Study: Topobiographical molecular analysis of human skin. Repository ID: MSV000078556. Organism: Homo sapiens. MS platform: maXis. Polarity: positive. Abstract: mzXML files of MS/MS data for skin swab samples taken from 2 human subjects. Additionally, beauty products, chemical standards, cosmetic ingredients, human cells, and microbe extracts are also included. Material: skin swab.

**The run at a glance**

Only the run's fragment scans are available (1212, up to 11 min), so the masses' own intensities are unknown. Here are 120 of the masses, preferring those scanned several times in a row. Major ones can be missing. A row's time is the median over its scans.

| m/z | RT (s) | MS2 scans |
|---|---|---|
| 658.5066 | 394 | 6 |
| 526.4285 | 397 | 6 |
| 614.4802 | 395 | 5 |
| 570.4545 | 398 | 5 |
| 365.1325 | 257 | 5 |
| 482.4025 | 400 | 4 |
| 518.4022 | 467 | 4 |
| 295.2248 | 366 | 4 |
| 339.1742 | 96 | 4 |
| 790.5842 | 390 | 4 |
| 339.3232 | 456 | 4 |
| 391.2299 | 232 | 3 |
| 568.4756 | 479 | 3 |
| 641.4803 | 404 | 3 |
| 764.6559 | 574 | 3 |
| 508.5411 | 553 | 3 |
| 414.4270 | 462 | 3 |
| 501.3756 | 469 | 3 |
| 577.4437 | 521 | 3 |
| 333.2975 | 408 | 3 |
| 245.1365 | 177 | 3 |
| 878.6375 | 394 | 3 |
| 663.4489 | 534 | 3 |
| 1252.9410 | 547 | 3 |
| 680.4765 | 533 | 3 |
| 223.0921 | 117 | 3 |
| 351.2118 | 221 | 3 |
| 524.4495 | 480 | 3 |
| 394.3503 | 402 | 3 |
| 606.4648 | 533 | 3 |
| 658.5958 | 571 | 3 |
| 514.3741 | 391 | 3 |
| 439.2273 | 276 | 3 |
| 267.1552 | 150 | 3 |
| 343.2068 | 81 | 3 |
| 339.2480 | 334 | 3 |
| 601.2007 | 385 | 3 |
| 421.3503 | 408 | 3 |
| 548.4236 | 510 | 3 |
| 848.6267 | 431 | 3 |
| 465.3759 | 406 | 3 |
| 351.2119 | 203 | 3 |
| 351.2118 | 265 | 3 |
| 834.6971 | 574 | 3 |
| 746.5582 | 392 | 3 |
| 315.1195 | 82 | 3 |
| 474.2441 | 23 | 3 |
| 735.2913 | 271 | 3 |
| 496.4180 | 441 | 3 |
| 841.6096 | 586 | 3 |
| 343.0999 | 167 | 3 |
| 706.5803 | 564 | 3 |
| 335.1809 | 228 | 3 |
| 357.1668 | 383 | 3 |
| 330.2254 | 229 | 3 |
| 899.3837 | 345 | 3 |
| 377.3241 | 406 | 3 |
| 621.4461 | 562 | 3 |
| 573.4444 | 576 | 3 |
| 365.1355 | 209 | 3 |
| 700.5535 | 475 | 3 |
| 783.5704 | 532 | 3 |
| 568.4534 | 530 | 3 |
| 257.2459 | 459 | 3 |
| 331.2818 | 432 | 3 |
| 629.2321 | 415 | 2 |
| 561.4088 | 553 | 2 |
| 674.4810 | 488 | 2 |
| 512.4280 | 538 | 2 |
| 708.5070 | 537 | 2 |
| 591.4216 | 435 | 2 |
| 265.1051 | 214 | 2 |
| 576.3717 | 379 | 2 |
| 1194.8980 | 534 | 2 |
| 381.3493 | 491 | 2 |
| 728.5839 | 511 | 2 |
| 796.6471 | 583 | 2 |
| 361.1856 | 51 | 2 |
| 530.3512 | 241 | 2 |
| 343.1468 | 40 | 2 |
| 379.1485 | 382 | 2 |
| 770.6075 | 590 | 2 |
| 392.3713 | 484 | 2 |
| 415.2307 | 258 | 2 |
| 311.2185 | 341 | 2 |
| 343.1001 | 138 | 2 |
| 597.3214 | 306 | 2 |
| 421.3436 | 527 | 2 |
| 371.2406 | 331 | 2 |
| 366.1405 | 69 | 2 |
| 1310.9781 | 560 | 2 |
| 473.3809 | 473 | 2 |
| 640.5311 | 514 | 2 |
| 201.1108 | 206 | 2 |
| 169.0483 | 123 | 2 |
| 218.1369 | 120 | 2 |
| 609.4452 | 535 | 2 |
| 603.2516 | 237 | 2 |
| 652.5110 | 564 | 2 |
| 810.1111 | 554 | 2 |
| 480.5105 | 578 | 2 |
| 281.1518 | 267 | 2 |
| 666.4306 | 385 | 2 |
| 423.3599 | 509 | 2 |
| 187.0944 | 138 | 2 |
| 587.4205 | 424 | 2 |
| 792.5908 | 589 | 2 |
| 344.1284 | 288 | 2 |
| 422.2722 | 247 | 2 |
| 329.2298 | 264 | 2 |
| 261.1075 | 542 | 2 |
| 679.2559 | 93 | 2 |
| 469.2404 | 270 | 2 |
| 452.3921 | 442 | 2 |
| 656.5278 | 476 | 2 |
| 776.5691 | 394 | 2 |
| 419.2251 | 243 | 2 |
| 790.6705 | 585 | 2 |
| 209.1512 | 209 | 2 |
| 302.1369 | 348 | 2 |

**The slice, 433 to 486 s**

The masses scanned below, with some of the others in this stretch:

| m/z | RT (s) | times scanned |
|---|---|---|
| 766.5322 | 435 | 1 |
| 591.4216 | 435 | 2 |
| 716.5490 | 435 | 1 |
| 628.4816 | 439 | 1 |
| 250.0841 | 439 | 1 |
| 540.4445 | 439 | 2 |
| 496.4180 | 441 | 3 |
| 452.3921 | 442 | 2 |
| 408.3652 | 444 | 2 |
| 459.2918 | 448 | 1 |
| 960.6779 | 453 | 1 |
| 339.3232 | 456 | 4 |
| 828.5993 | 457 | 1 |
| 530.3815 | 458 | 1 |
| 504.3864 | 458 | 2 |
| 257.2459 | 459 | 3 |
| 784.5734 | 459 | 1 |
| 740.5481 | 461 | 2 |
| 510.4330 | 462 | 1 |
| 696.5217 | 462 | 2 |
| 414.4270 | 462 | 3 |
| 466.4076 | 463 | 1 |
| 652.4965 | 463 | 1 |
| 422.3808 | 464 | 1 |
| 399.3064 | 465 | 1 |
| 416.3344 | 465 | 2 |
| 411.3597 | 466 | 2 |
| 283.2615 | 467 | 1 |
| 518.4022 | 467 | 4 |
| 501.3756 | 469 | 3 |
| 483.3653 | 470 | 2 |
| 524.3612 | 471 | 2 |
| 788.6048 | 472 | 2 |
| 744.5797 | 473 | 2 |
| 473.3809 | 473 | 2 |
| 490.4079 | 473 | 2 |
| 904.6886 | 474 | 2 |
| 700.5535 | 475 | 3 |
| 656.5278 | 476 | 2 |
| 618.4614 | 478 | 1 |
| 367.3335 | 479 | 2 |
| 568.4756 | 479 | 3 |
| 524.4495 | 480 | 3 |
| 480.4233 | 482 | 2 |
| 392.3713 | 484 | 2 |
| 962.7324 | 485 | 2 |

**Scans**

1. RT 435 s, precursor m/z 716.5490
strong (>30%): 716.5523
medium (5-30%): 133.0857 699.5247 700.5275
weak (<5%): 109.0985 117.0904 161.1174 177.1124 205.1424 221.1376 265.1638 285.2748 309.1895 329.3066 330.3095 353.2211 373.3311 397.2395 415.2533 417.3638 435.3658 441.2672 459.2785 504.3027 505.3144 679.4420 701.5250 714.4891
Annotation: Likely formula C36H74O12 ([M+NH4]+, ion C36H78NO12+). (p = 0.94).
Structure candidates for C36H74O12 [M+NH4]+, most likely first:
- CCCCCCCCCCCCCCOCCOCCOCCOCCOCCOCCOCCOCCOCCOCCOCCO 0.52
- other 0.48
Annotated peaks:
- m/z 117.0904 C6H13O2+
- m/z 133.0857 C6H13O3+
- m/z 161.1174 C8H17O3+
- m/z 177.1124 C8H17O4+
- m/z 205.1424 C10H21O4+
- m/z 221.1376 C10H21O5+
- m/z 265.1638 C12H25O6+
- m/z 285.2748 C18H37O2+
- m/z 309.1895 C14H29O7+
- m/z 373.3311 C22H45O4+
- m/z 415.2533 C18H39O10+
- m/z 435.3658 C24H51O6+
- m/z 459.2785 C20H43O11+
- m/z 504.3027 C21H46NO12+
- m/z 699.5247 C36H75O12+ (NH3 lost)
- m/z 716.5523 C36H78NO12+ (precursor)

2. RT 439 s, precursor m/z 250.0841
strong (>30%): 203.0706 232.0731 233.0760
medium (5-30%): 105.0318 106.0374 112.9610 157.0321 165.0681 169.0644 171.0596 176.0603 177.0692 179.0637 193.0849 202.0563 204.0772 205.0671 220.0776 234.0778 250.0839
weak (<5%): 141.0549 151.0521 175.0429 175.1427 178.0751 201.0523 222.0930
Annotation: Likely formula C16H11NO2 ([M+H]+, ion C16H12NO2+). (p = 0.96).
Structure candidates for C16H11NO2 [M+H]+, most likely first:
- 2-Cyano-3,3-diphenylacrylic acid, N#CC(C(=O)O)=C(c1ccccc1)c1ccccc1 0.15
- O=C1C(=CNc2ccccc2)C(=O)c2ccccc21 (in silico) 0.08
- other 0.77
Annotated peaks:
- m/z 105.0318 C7H5O+ (C9H7NO lost)
- m/z 151.0521 C12H7+ (C4H5NO2 lost)
- m/z 165.0681 C13H9+ (C3H3NO2 lost)
- m/z 169.0644 C12H9O+ (C4H3NO lost)
- m/z 177.0692 C14H9+ (C2H3NO2 lost)
- m/z 204.0772 C15H10N+ (CH2O2 lost)
- m/z 232.0731 C16H10NO+ (H2O lost)
- m/z 250.0839 C16H12NO2+ (precursor)

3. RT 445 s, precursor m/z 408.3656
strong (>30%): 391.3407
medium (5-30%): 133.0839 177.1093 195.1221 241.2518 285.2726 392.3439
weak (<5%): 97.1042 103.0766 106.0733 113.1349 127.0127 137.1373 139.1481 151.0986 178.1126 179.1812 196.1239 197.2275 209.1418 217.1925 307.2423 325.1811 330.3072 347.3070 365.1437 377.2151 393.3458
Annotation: Likely formula C22H46O5 ([M+NH4]+, ion C22H50NO5+). (p = 0.94).
Structure candidates for C22H46O5 [M+NH4]+, most likely first:
- 2-[2-[2-(2-tetradecoxyethoxy)ethoxy]ethoxy]ethanol, CCCCCCCCCCCCCCOCCOCCOCCOCCO 0.45
- CCCCCCCCCCC(C)CCOCCOCCOCCOCCO (in silico) 0.03
- other 0.52
Annotated peaks:
- m/z 195.1221 C8H19O5+
- m/z 391.3407 C22H47O5+ (NH3 lost)

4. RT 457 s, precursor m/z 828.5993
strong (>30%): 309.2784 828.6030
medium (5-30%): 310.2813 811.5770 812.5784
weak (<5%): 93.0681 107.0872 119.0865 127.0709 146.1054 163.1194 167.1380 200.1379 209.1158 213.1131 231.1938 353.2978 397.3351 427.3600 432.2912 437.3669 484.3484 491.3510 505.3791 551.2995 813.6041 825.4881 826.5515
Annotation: Likely formula C42H82O14 ([M+NH4]+, ion C42H86NO14+). A better scan would help confirm this. (p = 0.83).
Structure candidates for C42H82O14 [M+NH4]+, most likely first:
- CCCCCCCCC=CCCCCCCCC(=O)OCCOCCOCCOCCOCCOCCOCCOCCOCCOCCOCCOCCO 0.46
- CCCCCCCCC=CCCCCCCCC(=O)C(O)COCCOCCOCCOCCOCCOCCOCCOCCOCCOCCOCCO 0.04
- other 0.50
Annotated peaks:
- m/z 309.2784 C20H37O2+
- m/z 811.5770 C42H83O14+ (NH3 lost)
- m/z 828.6030 C42H86NO14+ (precursor)

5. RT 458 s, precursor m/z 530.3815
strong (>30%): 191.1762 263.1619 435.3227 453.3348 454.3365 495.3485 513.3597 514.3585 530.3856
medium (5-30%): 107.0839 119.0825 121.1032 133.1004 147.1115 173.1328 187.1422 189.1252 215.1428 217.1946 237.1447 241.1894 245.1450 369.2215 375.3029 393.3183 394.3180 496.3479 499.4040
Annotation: Tentative composition C32H52NO5+. A better scan would help confirm this. (p = 0.76).
Structure candidates for C32H48O5 [M+NH4]+, most likely first:
- CC(=O)OC1CCC2(C)C(CCC3(C)C2C2OC2C24OC(=O)C5(CCC(C)(C)CC52)CCC34C)C1(C)C 0.06
- CC(=O)OC1CCC2(C)C(CCC3(C)C2CCC2C4C(C)C5(C)OC(=O)C4(CCC23C)CC5=O)C1(C)C 0.05
- CC(=O)OC1CCC2(C)C(CCC3(C)C2CC=C2C4CC5(C)C(=O)OC5C(O)C4(C)CCC23C)C1(C)C 0.04
- other 0.85
Annotated peaks:
- m/z 107.0839 C8H11+
- m/z 133.1004 C10H13+
- m/z 173.1328 C13H17+
- m/z 189.1252 C13H17O+
- m/z 191.1762 C14H23+
- m/z 215.1428 C15H19O+
- m/z 217.1946 C16H25+
- m/z 237.1447 C14H21O3+
- m/z 263.1619 C16H23O3+
- m/z 435.3227 C30H43O2+
- m/z 453.3348 C30H45O3+ (C2H7NO2 lost)
- m/z 495.3485 C32H47O4+ (H2O + NH3 lost)
- m/z 513.3597 C32H49O5+ (NH3 lost)
- m/z 530.3856 C32H52NO5+ (precursor)

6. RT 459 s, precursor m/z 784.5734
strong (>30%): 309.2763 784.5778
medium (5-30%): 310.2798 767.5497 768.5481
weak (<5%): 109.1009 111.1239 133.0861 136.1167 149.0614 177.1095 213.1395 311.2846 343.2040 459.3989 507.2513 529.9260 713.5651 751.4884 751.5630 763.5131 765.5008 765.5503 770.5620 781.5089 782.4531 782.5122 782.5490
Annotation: Likely formula C40H78O13 ([M+NH4]+, ion C40H82NO13+). (p = 0.76).
Structure candidates for C40H78O13 [M+NH4]+, most likely first:
- CCCCCCCCC=CCCCCCCCC(=O)OCCOCCOCCOCCOCCOCCOCCOCCOCCOCCOCCO (in silico) 0.20
- other 0.80
Annotated peaks:
- m/z 309.2763 C20H37O2+
- m/z 767.5497 C40H79O13+ (NH3 lost)
- m/z 768.5481 C39H78NO13+ (CH4 lost)
- m/z 784.5778 C40H82NO13+ (precursor)

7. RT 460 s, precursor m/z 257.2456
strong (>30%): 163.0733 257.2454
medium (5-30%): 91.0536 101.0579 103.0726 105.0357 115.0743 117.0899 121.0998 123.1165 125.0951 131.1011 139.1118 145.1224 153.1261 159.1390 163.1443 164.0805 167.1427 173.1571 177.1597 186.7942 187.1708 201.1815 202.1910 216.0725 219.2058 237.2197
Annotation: Tentative composition C16H33O2+. A better scan would help confirm this.

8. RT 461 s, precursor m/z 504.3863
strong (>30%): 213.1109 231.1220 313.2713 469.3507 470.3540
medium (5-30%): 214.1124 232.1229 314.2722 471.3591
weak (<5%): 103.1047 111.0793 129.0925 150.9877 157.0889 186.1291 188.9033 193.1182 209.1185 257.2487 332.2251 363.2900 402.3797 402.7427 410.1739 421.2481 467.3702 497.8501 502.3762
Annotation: Tentative composition C27H54NO7+.
Annotated peaks:
- m/z 111.0793 C7H11O+
- m/z 213.1109 C11H17O4+
- m/z 231.1220 C11H19O5+
- m/z 313.2713 C19H37O3+ (C8H17NO4 lost)
- m/z 469.3507 C27H49O6+ (H2O + NH3 lost)

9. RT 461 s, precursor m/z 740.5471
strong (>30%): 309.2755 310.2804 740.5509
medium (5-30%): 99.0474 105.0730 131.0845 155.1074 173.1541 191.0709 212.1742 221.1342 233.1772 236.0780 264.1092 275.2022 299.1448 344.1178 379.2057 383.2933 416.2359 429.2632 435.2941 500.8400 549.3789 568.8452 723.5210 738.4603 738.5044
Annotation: Likely formula C38H74O12 ([M+NH4]+, ion C38H78NO12+). (p = 0.87). Likely class: Fatty Acyls. A better scan would help confirm this.
Structure candidates for C38H74O12 [M+NH4]+, most likely first:
- CCCCCCCCC=CCCCCCCCC(=O)OCCOCCOCCOCCOCCOCCOCCOCCOCCOCCO (in silico) 0.16
- other 0.84
Annotated peaks:
- m/z 131.0845 C10H11+
- m/z 155.1074 C9H15O2+
- m/z 173.1541 C10H21O2+
- m/z 191.0709 C11H11O3+
- m/z 264.1092 C10H18NO7+
- m/z 275.2022 C18H27O2+
- m/z 309.2755 C20H37O2+
- m/z 344.1178 C11H22NO11+
- m/z 383.2933 C26H39O2+
- m/z 429.2632 C19H41O10+
- m/z 435.2941 C22H43O8+
- m/z 723.5210 C38H75O12+ (NH3 lost)
- m/z 740.5509 C38H78NO12+ (precursor)

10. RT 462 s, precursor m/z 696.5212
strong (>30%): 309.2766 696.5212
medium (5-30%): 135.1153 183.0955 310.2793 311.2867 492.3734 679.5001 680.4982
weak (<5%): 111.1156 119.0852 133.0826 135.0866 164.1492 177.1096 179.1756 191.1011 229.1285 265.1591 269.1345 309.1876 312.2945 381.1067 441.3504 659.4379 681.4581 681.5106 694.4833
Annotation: [M+NH4]+ of C36H70O11; a weak lead is CCCCCCCCC=CCCCCCCCC(=O)OCCOCCOCCOCCOCCOCCOCCOCCOCCO or something close to it. A better scan would help confirm this. (p = 0.50).
Annotated peaks:
- m/z 135.1153 C10H15+
- m/z 177.1096 C8H17O4+
- m/z 309.1876 C14H29O7+
- m/z 309.2766 C20H37O2+
- m/z 679.5001 C36H71O11+ (NH3 lost)
- m/z 680.4982 C35H70NO11+ (CH4 lost)
- m/z 696.5212 C36H74NO11+ (precursor)

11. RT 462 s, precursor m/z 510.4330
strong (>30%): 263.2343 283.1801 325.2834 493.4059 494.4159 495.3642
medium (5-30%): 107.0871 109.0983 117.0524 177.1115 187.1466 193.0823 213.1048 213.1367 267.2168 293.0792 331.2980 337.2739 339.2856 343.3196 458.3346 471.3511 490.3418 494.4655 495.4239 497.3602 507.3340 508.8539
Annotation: The ion is C27H60NO7+. A better scan would help confirm this.

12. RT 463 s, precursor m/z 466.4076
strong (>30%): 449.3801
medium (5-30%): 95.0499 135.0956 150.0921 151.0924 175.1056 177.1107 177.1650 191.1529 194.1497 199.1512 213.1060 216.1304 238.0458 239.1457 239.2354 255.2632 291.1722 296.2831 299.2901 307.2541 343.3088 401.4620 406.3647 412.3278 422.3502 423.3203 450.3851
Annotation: Likely formula C25H52O6 ([M+NH4]+, ion C25H56NO6+). A better scan would help confirm this. (p = 0.84).
Structure candidates for C25H52O6 [M+NH4]+, most likely first:
- CCCCCCCCCCCCCCCOCCOCCOCCOCCOCCO 0.46
- other 0.54
Annotated peaks:
- m/z 95.0499 C6H7O+
- m/z 150.0921 C9H12NO+
- m/z 239.1457 C10H23O6+
- m/z 239.2354 C16H31O+
- m/z 422.3502 C22H48NO6+ (C3H8 lost)
- m/z 449.3801 C25H53O6+ (NH3 lost)

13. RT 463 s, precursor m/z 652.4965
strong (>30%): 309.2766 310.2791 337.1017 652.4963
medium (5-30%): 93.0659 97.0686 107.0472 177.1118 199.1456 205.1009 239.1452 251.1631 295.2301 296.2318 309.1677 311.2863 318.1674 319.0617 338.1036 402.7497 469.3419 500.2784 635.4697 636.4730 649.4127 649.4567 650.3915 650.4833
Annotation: [M+NH4]+ of C34H66O10; a weak lead is CCCCCCCCC=CCCCCCCCC(=O)OCCOCCOCCOCCOCCOCCOCCOCCO or something close to it. (p = 0.51). Likely class: Fatty Acyls. A better scan would help confirm this.
Annotated peaks:
- m/z 107.0472 C7H7O+
- m/z 199.1456 C15H19+
- m/z 205.1009 C16H13+
- m/z 239.1452 C10H23O6+
- m/z 251.1631 C15H23O3+
- m/z 309.1677 C17H25O5+
- m/z 309.2766 C20H37O2+
- m/z 318.1674 C18H24NO4+
- m/z 635.4697 C34H67O10+ (NH3 lost)
- m/z 652.4963 C34H70NO10+ (precursor)

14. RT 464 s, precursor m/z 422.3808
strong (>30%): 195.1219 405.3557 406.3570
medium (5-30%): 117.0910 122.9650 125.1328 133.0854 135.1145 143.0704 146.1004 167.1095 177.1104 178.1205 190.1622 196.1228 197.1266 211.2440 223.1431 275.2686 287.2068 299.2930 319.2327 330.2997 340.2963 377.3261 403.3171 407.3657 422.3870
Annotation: Tentative composition C23H52NO5+. A better scan would help confirm this. (p = 0.72).
Structure candidates for C23H48O5 [M+NH4]+, most likely first:
- 2-[2-[2-(2-pentadecoxyethoxy)ethoxy]ethoxy]ethanol, CCCCCCCCCCCCCCCOCCOCCOCCOCCO 0.27
- other 0.73
Annotated peaks:
- m/z 117.0910 C6H13O2+
- m/z 125.1328 C9H17+
- m/z 135.1145 C10H15+
- m/z 143.0704 C7H11O3+
- m/z 195.1219 C8H19O5+
- m/z 275.2686 C20H35+
- m/z 377.3261 C21H45O5+ (C2H7N lost)
- m/z 405.3557 C23H49O5+ (NH3 lost)

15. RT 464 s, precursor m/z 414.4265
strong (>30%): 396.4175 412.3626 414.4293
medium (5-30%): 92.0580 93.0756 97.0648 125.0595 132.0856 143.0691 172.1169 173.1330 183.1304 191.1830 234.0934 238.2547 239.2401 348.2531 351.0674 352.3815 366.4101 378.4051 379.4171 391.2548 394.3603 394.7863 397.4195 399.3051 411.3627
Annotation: Tentative composition C26H56NO2+. A better scan would help confirm this.

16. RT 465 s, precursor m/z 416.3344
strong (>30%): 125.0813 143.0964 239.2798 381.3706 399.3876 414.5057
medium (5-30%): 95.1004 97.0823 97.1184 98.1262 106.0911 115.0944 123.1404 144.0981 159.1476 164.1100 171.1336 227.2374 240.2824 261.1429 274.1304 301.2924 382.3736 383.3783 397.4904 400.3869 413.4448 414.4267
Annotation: Tentative composition C23H46NO5+. A better scan would help confirm this. Much of the strong signal is not assigned to this ion.

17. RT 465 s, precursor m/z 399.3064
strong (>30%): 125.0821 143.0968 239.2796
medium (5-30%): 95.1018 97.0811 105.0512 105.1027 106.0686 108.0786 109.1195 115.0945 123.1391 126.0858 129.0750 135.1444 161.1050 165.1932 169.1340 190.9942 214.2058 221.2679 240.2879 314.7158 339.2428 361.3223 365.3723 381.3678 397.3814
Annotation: Tentative composition C23H43O5+. A better scan would help confirm this. Much of the strong signal is not assigned to this ion.

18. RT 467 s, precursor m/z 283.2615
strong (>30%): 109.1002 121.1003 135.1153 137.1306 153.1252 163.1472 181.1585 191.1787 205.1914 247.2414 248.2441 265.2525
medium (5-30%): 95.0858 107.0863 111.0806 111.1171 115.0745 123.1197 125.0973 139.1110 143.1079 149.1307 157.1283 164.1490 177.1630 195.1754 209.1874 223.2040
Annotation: Likely formula C18H34O2 ([M+H]+, ion C18H35O2+). (p = 0.79).
Annotated peaks:
- m/z 95.0858 C7H11+ (C11H24O2 lost)
- m/z 107.0863 C8H11+
- m/z 109.1002 C8H13+ (C10H22O2 lost)
- m/z 111.0806 C7H11O+ (C11H24O lost)
- m/z 111.1171 C8H15+ (C10H20O2 lost)
- m/z 115.0745 C6H11O2+ (C12H24 lost)
- m/z 121.1003 C9H13+
- m/z 125.0973 C8H13O+ (C10H22O lost)
- m/z 135.1153 C10H15+
- m/z 137.1306 C10H17+ (C8H18O2 lost)
- m/z 139.1110 C9H15O+ (C9H20O lost)
- m/z 149.1307 C11H17+
- m/z 153.1252 C10H17O+ (C8H18O lost)
- m/z 181.1585 C12H21O+ (C6H14O lost)
- m/z 195.1754 C13H23O+ (C5H12O lost)
- m/z 209.1874 C14H25O+ (C4H10O lost)
- m/z 223.2040 C15H27O+ (C3H8O lost)
- m/z 247.2414 C18H31+ (2 H2O lost)
- m/z 265.2525 C18H33O+ (H2O lost)

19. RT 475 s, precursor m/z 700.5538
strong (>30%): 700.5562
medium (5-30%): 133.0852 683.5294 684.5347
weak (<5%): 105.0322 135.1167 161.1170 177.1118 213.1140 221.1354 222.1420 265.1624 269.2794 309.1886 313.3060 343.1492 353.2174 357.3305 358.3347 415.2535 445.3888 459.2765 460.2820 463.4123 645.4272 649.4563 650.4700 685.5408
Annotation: Likely formula C36H74O11 ([M+NH4]+, ion C36H78NO11+). (p = 0.91).
Structure candidates for C36H74O11 [M+NH4]+, most likely first:
- CCCCCCCCCCCCCCCCOCCOCCOCCOCCOCCOCCOCCOCCOCCOCCO 0.48
- other 0.52
Annotated peaks:
- m/z 105.0322 C7H5O+
- m/z 133.0852 C6H13O3+
- m/z 135.1167 C10H15+
- m/z 161.1170 C8H17O3+
- m/z 177.1118 C8H17O4+
- m/z 221.1354 C10H21O5+
- m/z 265.1624 C12H25O6+
- m/z 269.2794 C18H37O+
- m/z 309.1886 C14H29O7+
- m/z 313.3060 C20H41O2+
- m/z 357.3305 C22H45O3+
- m/z 415.2535 C18H39O10+
- m/z 459.2765 C20H43O11+
- m/z 683.5294 C36H75O11+ (NH3 lost)
- m/z 700.5562 C36H78NO11+ (precursor)

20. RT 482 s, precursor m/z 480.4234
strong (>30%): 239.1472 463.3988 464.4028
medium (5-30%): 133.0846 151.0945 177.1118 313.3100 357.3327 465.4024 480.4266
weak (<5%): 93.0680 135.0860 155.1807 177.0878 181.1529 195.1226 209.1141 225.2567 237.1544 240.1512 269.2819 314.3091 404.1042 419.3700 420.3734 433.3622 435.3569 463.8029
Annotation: Likely formula C26H54O6 ([M+NH4]+, ion C26H58NO6+). (p = 0.94).
Structure candidates for C26H54O6 [M+NH4]+, most likely first:
- 2-[2-[2-[2-(2-hexadecoxyethoxy)ethoxy]ethoxy]ethoxy]ethanol, CCCCCCCCCCCCCCCCOCCOCCOCCOCCOCCO 0.46
- other 0.54
Annotated peaks:
- m/z 151.0945 C6H15O4+
- m/z 195.1226 C8H19O5+
- m/z 239.1472 C10H23O6+
- m/z 463.3988 C26H55O6+ (NH3 lost)
- m/z 480.4266 C26H58NO6+ (precursor)

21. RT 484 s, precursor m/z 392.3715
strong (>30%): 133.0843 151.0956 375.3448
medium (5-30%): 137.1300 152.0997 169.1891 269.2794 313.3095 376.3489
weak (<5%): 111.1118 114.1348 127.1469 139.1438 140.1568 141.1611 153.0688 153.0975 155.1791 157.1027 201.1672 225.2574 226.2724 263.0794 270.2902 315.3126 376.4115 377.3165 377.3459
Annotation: Likely formula C22H46O4 ([M+NH4]+, ion C22H50NO4+). (p = 0.96).
Structure candidates for C22H46O4 [M+NH4]+, most likely first:
- 2-[2-(2-hexadecoxyethoxy)ethoxy]ethanol, CCCCCCCCCCCCCCCCOCCOCCOCCO 0.29
- 2-[2-[2-(2-hexyldecoxy)ethoxy]ethoxy]ethanol, CCCCCCCCC(CCCCCC)COCCOCCOCCO 0.12
- other 0.59
Annotated peaks:
- m/z 137.1300 C10H17+
- m/z 151.0956 C6H15O4+
- m/z 313.3095 C20H41O2+
- m/z 375.3448 C22H47O4+ (NH3 lost)

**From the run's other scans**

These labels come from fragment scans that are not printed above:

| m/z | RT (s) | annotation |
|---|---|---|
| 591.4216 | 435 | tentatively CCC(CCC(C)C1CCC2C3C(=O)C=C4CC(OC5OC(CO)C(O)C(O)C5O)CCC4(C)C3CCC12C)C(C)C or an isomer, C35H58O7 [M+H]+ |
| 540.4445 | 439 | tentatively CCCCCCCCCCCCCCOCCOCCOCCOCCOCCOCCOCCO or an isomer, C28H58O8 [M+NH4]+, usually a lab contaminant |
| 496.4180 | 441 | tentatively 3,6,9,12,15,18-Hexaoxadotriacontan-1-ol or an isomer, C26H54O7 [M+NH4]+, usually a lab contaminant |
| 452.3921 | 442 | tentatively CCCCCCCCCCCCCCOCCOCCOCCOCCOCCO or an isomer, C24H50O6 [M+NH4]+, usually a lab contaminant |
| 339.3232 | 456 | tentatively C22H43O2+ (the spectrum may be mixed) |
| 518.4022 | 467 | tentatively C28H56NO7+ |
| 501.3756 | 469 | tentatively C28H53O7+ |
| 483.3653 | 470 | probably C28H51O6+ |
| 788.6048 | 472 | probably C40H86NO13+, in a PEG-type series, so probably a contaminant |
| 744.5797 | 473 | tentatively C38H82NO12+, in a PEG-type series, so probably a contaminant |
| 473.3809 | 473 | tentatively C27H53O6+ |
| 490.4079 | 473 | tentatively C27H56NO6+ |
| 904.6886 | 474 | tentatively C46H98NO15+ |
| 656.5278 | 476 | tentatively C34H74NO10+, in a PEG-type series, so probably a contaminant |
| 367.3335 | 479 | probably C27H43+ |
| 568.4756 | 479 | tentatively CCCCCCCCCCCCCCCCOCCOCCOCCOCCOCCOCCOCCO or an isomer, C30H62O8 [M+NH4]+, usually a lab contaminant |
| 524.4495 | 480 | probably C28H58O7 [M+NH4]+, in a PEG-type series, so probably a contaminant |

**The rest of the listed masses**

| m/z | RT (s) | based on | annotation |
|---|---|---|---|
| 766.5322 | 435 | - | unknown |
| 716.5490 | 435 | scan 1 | probably C36H74O12 [M+NH4]+ |
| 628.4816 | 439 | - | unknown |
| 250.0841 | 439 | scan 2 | probably C16H11NO2 [M+H]+ |
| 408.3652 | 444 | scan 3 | probably C22H46O5 [M+NH4]+, in a PEG-type series, so probably a contaminant |
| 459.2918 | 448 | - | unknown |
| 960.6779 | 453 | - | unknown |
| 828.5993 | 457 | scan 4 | probably C42H82O14 [M+NH4]+ |
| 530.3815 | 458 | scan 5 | tentatively C32H52NO5+ |
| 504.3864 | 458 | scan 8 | tentatively C27H54NO7+ |
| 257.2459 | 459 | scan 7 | tentatively C16H33O2+ |
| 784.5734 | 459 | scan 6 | probably C40H78O13 [M+NH4]+ |
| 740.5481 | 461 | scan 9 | probably C38H74O12 [M+NH4]+ |
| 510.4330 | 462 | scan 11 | probably C27H60NO7+ |
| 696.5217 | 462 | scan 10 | tentatively CCCCCCCCC=CCCCCCCCC(=O)OCCOCCOCCOCCOCCOCCOCCOCCOCCO or an isomer, C36H70O11 [M+NH4]+, usually a lab contaminant |
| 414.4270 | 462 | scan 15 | tentatively C26H56NO2+ |
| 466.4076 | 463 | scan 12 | probably C25H52O6 [M+NH4]+ |
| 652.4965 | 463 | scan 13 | tentatively CCCCCCCCC=CCCCCCCCC(=O)OCCOCCOCCOCCOCCOCCOCCOCCO or an isomer, C34H66O10 [M+NH4]+, usually a lab contaminant |
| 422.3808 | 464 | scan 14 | tentatively C23H52NO5+ |
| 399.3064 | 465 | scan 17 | tentatively C23H43O5+ (the spectrum may be mixed) |
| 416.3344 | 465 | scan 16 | tentatively C23H46NO5+ (the spectrum may be mixed) |
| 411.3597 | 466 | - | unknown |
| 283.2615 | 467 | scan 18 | probably C18H34O2 [M+H]+ |
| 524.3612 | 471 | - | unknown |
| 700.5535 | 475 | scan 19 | probably C36H74O11 [M+NH4]+, in a PEG-type series, so probably a contaminant |
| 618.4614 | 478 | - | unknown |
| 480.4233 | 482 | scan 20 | probably C26H54O6 [M+NH4]+, in a PEG-type series, so probably a contaminant |
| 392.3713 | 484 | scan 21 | probably C22H46O4 [M+NH4]+, in a PEG-type series, so probably a contaminant |
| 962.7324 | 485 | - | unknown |